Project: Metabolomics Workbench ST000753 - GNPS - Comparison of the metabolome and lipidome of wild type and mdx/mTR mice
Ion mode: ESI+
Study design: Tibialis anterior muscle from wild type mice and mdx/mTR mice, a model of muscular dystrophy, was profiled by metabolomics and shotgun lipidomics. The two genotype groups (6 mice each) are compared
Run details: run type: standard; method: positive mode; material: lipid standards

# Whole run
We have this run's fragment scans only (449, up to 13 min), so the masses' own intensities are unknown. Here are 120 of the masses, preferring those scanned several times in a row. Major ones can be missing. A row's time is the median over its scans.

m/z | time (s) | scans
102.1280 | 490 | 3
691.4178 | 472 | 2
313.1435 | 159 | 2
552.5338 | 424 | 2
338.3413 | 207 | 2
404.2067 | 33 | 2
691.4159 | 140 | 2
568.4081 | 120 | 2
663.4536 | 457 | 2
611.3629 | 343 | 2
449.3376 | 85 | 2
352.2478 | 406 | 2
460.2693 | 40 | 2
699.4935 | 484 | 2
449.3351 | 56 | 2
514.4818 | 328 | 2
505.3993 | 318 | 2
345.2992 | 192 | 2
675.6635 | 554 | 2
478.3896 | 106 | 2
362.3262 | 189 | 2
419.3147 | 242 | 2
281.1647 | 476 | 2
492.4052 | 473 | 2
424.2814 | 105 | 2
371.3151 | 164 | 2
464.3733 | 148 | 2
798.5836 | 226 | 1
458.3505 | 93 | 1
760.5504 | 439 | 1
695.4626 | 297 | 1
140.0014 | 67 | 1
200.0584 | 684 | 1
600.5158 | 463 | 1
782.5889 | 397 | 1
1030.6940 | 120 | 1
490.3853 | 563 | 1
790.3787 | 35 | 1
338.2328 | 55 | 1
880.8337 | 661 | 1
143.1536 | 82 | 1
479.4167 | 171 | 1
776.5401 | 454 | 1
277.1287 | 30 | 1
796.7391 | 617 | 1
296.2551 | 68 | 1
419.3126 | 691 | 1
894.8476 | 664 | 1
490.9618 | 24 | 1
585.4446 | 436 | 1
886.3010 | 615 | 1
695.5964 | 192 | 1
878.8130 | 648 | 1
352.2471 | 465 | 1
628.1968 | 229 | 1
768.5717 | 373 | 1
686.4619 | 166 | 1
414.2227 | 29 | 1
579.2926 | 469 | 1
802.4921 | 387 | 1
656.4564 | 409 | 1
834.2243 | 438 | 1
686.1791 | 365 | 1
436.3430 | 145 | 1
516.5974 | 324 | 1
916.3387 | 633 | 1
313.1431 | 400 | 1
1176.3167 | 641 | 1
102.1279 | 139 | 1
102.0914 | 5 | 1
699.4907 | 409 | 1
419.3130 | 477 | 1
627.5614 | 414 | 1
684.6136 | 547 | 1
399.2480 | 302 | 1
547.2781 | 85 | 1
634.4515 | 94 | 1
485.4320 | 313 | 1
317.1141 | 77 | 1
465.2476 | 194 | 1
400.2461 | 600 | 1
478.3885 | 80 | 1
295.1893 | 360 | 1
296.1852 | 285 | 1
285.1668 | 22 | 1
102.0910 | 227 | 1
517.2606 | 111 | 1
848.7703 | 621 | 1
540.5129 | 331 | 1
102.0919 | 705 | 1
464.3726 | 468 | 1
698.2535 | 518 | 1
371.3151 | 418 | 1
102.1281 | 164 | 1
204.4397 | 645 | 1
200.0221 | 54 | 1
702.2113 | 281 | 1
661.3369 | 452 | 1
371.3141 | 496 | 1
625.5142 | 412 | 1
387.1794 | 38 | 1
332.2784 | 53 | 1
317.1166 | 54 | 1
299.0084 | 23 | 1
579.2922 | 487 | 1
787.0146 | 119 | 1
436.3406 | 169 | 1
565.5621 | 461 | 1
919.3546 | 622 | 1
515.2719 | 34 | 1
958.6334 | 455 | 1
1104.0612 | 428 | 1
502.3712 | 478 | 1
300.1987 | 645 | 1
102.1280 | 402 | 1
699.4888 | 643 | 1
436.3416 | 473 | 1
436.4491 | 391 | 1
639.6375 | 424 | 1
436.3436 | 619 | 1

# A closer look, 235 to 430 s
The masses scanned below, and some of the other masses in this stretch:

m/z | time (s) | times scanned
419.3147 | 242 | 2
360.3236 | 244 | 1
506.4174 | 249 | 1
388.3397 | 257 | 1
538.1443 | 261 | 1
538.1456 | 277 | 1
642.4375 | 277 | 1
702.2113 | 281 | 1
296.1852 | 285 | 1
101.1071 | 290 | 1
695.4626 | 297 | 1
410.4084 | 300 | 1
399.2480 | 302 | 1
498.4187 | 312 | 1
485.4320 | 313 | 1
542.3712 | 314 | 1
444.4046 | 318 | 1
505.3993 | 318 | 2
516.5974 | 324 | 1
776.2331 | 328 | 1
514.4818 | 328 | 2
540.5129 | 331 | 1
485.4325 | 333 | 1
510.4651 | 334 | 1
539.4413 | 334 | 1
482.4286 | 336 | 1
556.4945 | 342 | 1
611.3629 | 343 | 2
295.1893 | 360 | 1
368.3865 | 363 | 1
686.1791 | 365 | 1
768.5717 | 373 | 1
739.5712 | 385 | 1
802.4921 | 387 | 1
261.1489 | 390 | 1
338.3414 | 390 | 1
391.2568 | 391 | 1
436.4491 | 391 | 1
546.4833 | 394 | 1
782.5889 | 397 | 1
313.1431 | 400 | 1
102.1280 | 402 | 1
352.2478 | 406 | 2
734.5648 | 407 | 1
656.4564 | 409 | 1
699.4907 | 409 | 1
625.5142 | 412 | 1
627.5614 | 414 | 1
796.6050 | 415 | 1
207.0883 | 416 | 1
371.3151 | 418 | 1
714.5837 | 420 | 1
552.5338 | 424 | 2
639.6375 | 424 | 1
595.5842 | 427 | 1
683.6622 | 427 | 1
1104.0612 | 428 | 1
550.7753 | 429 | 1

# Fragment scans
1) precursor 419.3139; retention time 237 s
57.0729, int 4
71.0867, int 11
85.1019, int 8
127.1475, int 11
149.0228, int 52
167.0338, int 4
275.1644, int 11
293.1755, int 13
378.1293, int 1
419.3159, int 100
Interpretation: Tentatively Diisononyl phthalate, CC(C)CCCCCCOC(=O)c1ccccc1C(=O)OCCCCCCC(C)C or a related isomer (C26H42O4, [M+H]+). Estimated probability 0.60. Class: Benzene and substituted derivatives.
Peak formulas, by exact mass:
85.1019 C6H13+
127.1475 C9H19+
149.0228 C8H5O3+
167.0338 C8H7O4+
275.1644 C17H23O3+
293.1755 C17H25O4+
419.3159 C26H43O4+ (precursor)

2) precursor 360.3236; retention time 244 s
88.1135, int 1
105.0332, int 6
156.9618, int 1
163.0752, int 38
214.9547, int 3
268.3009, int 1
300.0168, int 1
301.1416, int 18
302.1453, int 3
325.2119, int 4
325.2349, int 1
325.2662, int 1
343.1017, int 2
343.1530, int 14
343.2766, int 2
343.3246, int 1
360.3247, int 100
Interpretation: Ion formula C22H43NNaO+; adduct and structure open. Another ion of the same compound would help confirm this.

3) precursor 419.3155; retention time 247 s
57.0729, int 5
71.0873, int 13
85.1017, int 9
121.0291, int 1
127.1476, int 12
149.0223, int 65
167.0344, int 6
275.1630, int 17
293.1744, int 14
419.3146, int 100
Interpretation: Best ion formula, uncertain: C26H43O4+. This spectrum alone may not be enough to confirm it. Estimated probability 0.79.
Peak formulas, by exact mass:
85.1017 C6H13+
127.1476 C9H19+
149.0223 C8H5O3+
167.0344 C8H7O4+
275.1630 C17H23O3+
293.1744 C17H25O4+
419.3146 C26H43O4+ (precursor)

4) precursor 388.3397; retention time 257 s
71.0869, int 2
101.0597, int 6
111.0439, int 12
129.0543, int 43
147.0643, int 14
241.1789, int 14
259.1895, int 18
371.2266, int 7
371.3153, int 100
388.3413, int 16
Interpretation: [M+NH4]+ of C22H42O4, probably Di(2-ethylhexyl) adipate, CCCCC(CC)COC(=O)CCCCC(=O)OCC(CC)CCCC. Estimated probability 0.85. Class: Fatty Acyls.
Peak formulas, by exact mass:
101.0597 C5H9O2+
111.0439 C6H7O2+
129.0543 C6H9O3+
147.0643 C6H11O4+
259.1895 C14H27O4+
371.3153 C22H43O4+ loss of NH3
388.3413 C22H46NO4+ (precursor)
Structure candidates for C22H42O4 [M+NH4]+, most likely first:
Di(2-ethylhexyl) adipate, CCCCC(CC)COC(=O)CCCCC(=O)OCC(CC)CCCC, p=85%
Dioctyl adipate, CCCCCCCCOC(=O)CCCCC(=O)OCCCCCCCC, p=7%
something else, p=8%

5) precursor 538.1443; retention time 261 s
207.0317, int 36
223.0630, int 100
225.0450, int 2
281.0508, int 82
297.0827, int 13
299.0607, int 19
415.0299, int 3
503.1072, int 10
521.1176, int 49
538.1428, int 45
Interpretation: Losses from the precursor: NH3 to 521.1176, H2O + NH3 to 503.1072. No confident formula. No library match.

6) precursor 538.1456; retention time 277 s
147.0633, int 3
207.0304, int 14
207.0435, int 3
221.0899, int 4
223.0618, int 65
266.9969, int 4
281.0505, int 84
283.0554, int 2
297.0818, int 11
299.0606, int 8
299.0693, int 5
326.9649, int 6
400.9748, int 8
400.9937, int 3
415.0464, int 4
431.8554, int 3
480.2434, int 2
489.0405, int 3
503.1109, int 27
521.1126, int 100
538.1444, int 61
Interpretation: Likely siloxane background ion. Estimated probability 0.95.

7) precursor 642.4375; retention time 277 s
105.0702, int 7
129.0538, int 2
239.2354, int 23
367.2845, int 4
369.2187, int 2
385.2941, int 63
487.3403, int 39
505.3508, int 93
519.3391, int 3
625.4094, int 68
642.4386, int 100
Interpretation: Losses from the precursor: NH3 to 625.4094. Low-mass fragments fit 105.0702 C8H9+. No confident formula. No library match.

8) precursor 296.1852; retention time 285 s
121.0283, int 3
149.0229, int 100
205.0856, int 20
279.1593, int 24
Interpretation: Likely Dibutyl phthalate, CCCCOC(=O)c1ccccc1C(=O)OCCCC or a close isomer (C16H22O4, [M+NH4]+). Estimated probability 0.90. Class: Benzene and substituted derivatives.
Peak formulas, by exact mass:
149.0229 C8H5O3+
279.1593 C16H23O4+ loss of NH3
Structure candidates for C16H22O4 [M+NH4]+, most likely first:
Dibutyl phthalate, CCCCOC(=O)c1ccccc1C(=O)OCCCC, p=45%
Diisobutyl phthalate, CC(C)COC(=O)c1ccccc1C(=O)OCC(C)C, p=3%
something else, p=52%

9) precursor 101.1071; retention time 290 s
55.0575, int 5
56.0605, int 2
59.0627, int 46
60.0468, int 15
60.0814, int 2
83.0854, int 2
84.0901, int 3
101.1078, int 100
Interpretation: Best ion formula, uncertain: C5H13N2+. This spectrum alone may not be enough to confirm it.

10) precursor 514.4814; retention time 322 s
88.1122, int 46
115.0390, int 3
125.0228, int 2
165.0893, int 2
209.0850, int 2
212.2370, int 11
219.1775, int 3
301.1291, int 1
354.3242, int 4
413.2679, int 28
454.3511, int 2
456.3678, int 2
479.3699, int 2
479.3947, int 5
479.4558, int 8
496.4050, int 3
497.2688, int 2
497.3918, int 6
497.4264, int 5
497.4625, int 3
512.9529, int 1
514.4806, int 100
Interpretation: Low-mass fragments fit 115.0390 C5H7O3+, 88.1122 C5H14N+. No confident formula. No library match.

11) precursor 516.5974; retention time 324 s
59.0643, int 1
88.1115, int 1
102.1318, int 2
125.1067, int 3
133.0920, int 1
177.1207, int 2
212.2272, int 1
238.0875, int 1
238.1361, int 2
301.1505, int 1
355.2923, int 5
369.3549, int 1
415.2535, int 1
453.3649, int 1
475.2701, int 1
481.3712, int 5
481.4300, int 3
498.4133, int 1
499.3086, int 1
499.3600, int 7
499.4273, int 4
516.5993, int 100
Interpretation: Low-mass fragments fit 125.1067 C7H13N2+, 88.1115 C5H14N+. No confident formula. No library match.

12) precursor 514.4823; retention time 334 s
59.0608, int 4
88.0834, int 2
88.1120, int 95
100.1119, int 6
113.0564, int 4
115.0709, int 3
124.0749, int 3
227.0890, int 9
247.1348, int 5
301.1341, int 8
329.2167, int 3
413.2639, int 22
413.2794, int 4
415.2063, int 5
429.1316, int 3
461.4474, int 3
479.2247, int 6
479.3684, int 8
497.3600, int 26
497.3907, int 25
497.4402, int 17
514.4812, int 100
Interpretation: Low-mass fragments fit 100.1119 C6H14N+, 88.1120 C5H14N+. No confident formula. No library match.

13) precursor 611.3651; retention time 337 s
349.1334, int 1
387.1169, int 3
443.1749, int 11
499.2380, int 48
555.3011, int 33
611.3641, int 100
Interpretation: Best ion formula, uncertain: C40H52O3P+. Estimated probability 0.66. Class: Benzene and substituted derivatives.
Peak formulas, by exact mass:
443.1749 C28H28O3P+
499.2380 C32H36O3P+
555.3011 C36H44O3P+ loss of C4H8
611.3641 C40H52O3P+ (precursor)
Structure candidates for C40H51O3P [M+H]+, most likely first:
CC(C)(C)c1ccc(OP(Oc2ccc(-c3ccccc3)cc2)Oc2ccc(C(C)(C)C)cc2C(C)(C)C)c(C(C)(C)C)c1 (in silico), p=10%
something else, p=90%

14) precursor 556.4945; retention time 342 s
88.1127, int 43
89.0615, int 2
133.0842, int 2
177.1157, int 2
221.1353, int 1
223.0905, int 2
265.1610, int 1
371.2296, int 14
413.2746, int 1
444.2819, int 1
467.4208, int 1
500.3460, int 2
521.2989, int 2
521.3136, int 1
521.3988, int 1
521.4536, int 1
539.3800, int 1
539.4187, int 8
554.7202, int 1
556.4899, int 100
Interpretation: Best ion formula, uncertain: C33H66NO5+. This spectrum alone may not be enough to confirm it. Estimated probability 0.64.

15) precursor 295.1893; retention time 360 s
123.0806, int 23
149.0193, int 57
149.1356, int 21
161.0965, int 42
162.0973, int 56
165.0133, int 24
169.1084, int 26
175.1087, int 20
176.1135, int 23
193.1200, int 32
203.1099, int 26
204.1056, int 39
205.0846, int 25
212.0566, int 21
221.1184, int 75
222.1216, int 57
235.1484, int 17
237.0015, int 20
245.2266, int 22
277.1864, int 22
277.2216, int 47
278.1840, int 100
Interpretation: Low-mass fragments fit 169.1084 C7H13N4O+, 123.0806 C8H11O+. No confident formula. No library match.

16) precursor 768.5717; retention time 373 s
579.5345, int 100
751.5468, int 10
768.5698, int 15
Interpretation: Likely formula C40H79O10P ([M+NH4]+, ion C40H83NO10P+). Estimated probability 0.98. Class: Glycerophospholipids.
Peak formulas, by exact mass:
579.5345 C37H71O4+
751.5468 C40H80O10P+ loss of NH3
768.5698 C40H83NO10P+ (precursor)

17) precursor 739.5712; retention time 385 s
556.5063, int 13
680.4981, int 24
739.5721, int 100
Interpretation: Likely formula C40H81N2O6P ([M+Na]+, ion C40H81N2NaO6P+). Estimated probability 0.89. Class: Sphingolipids.
Peak formulas, by exact mass:
680.4981 C37H72NNaO6P+ loss of C3H9N
739.5721 C40H81N2NaO6P+ (precursor)

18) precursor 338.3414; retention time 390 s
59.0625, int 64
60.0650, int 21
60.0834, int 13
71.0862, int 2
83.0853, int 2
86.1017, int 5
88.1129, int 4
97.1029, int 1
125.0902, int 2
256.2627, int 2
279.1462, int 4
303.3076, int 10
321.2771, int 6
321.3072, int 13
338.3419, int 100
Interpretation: Ion formula C22H44NO+; adduct and structure open. This scan alone may not settle the call.

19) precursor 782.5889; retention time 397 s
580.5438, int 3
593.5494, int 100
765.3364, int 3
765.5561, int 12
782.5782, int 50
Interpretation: [M+NH4]+ of PG 35:0, C41H81O10P (rule-based lipid annotation).
Peak formulas, by exact mass:
593.5494 C38H73O4+

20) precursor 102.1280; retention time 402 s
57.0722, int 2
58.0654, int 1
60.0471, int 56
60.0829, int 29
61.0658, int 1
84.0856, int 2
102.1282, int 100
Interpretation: Best ion formula, uncertain: C6H16N+.

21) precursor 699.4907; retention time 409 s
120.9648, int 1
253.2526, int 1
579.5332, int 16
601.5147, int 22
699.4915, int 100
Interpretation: Likely formula C37H73O8P ([M+Na]+, ion C37H73NaO8P+). Estimated probability 0.99. Class: Glycerophospholipids.
Peak formulas, by exact mass:
579.5332 C35H72NaO4+
601.5147 C37H70NaO4+ loss of H3PO4
699.4915 C37H73NaO8P+ (precursor)

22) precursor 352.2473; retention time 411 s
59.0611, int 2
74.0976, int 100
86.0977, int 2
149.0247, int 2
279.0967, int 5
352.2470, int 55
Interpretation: Ion formula C20H34NO4+; adduct and structure open. This scan alone may not settle the call.

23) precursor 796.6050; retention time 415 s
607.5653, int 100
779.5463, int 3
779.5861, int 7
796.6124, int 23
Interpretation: PG 36:0, C42H83O10P, [M+NH4]+; phosphatidylglycerol (or its isomer BMP) by its class-specific fragments.
Peak formulas, by exact mass:
607.5653 C39H75O4+
796.6124 C42H87NO10P+ (precursor)

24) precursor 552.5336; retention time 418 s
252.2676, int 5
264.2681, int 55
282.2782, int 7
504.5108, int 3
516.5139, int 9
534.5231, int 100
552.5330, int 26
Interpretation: Fragments are those of a ceramide. Mass fits Cer 18:1;O2/17:0, C35H69NO3, as [M+H]+.
Peak formulas, by exact mass:
252.2676 C17H34N+
264.2681 C18H34N+
282.2782 C18H36NO+
516.5139 C35H66NO+ loss of 2 H2O
534.5231 C35H68NO2+ loss of H2O
552.5330 C35H70NO3+ (precursor)

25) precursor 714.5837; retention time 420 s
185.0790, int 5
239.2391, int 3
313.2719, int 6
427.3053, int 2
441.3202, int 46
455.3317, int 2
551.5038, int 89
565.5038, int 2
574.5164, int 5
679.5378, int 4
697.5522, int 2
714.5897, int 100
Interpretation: Likely formula C41H76O8 ([M+NH4]+, ion C41H80NO8+). Estimated probability 0.95. Class: Glycerolipids.
Peak formulas, by exact mass:
441.3202 C25H45O6+
551.5038 C35H67O4+
714.5897 C41H80NO8+ (precursor)

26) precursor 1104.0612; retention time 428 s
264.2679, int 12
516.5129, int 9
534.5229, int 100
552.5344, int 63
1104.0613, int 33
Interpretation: Comes out with scan 24, and together they fit one molecule, C35H69NO3, as [M+H]+ there and [2M+H]+ here. That would make the ion C70H139N2O6+.

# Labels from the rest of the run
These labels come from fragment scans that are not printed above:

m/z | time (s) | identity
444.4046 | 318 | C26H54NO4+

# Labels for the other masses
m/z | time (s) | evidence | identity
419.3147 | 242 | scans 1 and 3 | tentatively Diisononyl phthalate or an isomer, C26H42O4 [M+H]+, usually a lab contaminant
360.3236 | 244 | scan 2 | probably C22H43NNaO+
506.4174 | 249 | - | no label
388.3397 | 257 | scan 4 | likely Di(2-ethylhexyl) adipate, C22H42O4 [M+NH4]+, usually a lab contaminant
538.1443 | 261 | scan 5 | no label
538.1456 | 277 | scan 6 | probably a siloxane background ion
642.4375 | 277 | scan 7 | no label
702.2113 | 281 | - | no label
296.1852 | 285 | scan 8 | likely Dibutyl phthalate or an isomer, C16H22O4 [M+NH4]+, usually a lab contaminant
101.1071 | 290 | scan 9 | tentatively C5H13N2+
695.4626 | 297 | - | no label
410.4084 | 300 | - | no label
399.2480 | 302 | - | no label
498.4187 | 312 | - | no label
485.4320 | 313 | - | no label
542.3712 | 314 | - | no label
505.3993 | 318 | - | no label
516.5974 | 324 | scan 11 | no label
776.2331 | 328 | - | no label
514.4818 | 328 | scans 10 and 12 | no label
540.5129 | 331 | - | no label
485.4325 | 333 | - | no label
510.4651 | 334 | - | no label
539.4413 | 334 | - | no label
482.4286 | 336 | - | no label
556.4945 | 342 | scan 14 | tentatively C33H66NO5+
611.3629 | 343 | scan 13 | tentatively C40H52O3P+
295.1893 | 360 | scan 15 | no label
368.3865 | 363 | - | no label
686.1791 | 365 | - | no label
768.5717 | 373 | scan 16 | probably C40H79O10P [M+NH4]+
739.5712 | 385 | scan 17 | probably C40H81N2O6P [M+Na]+
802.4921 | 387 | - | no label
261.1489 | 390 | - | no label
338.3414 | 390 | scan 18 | probably C22H44NO+
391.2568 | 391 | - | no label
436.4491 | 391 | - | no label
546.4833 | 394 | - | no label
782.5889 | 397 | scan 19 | PG 35:0 or its isomer BMP, C41H81O10P [M+NH4]+
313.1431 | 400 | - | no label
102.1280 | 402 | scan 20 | tentatively C6H16N+
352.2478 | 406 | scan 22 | probably C20H34NO4+
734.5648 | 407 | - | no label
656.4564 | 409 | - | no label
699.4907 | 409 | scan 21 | probably C37H73O8P [M+Na]+
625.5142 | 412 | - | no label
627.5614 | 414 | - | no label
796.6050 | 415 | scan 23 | PG 36:0 or its isomer BMP, C42H83O10P [M+NH4]+
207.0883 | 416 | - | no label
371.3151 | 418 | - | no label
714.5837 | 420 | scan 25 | probably C41H76O8 [M+NH4]+
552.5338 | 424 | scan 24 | Cer 18:1;O2/17:0, C35H69NO3 [M+H]+
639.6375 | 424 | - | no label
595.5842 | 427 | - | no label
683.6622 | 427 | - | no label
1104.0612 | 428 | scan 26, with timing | probably [2M+H]+ of the molecule that gives 552.5338 (Cer 18:1;O2/17:0)
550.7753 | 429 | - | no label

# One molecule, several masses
- At 424 s, 2 masses probably come from one molecule, Cer 18:1;O2/17:0 (C35H69NO3): 552.5338 [M+H]+ and 1104.0612 [2M+H]+.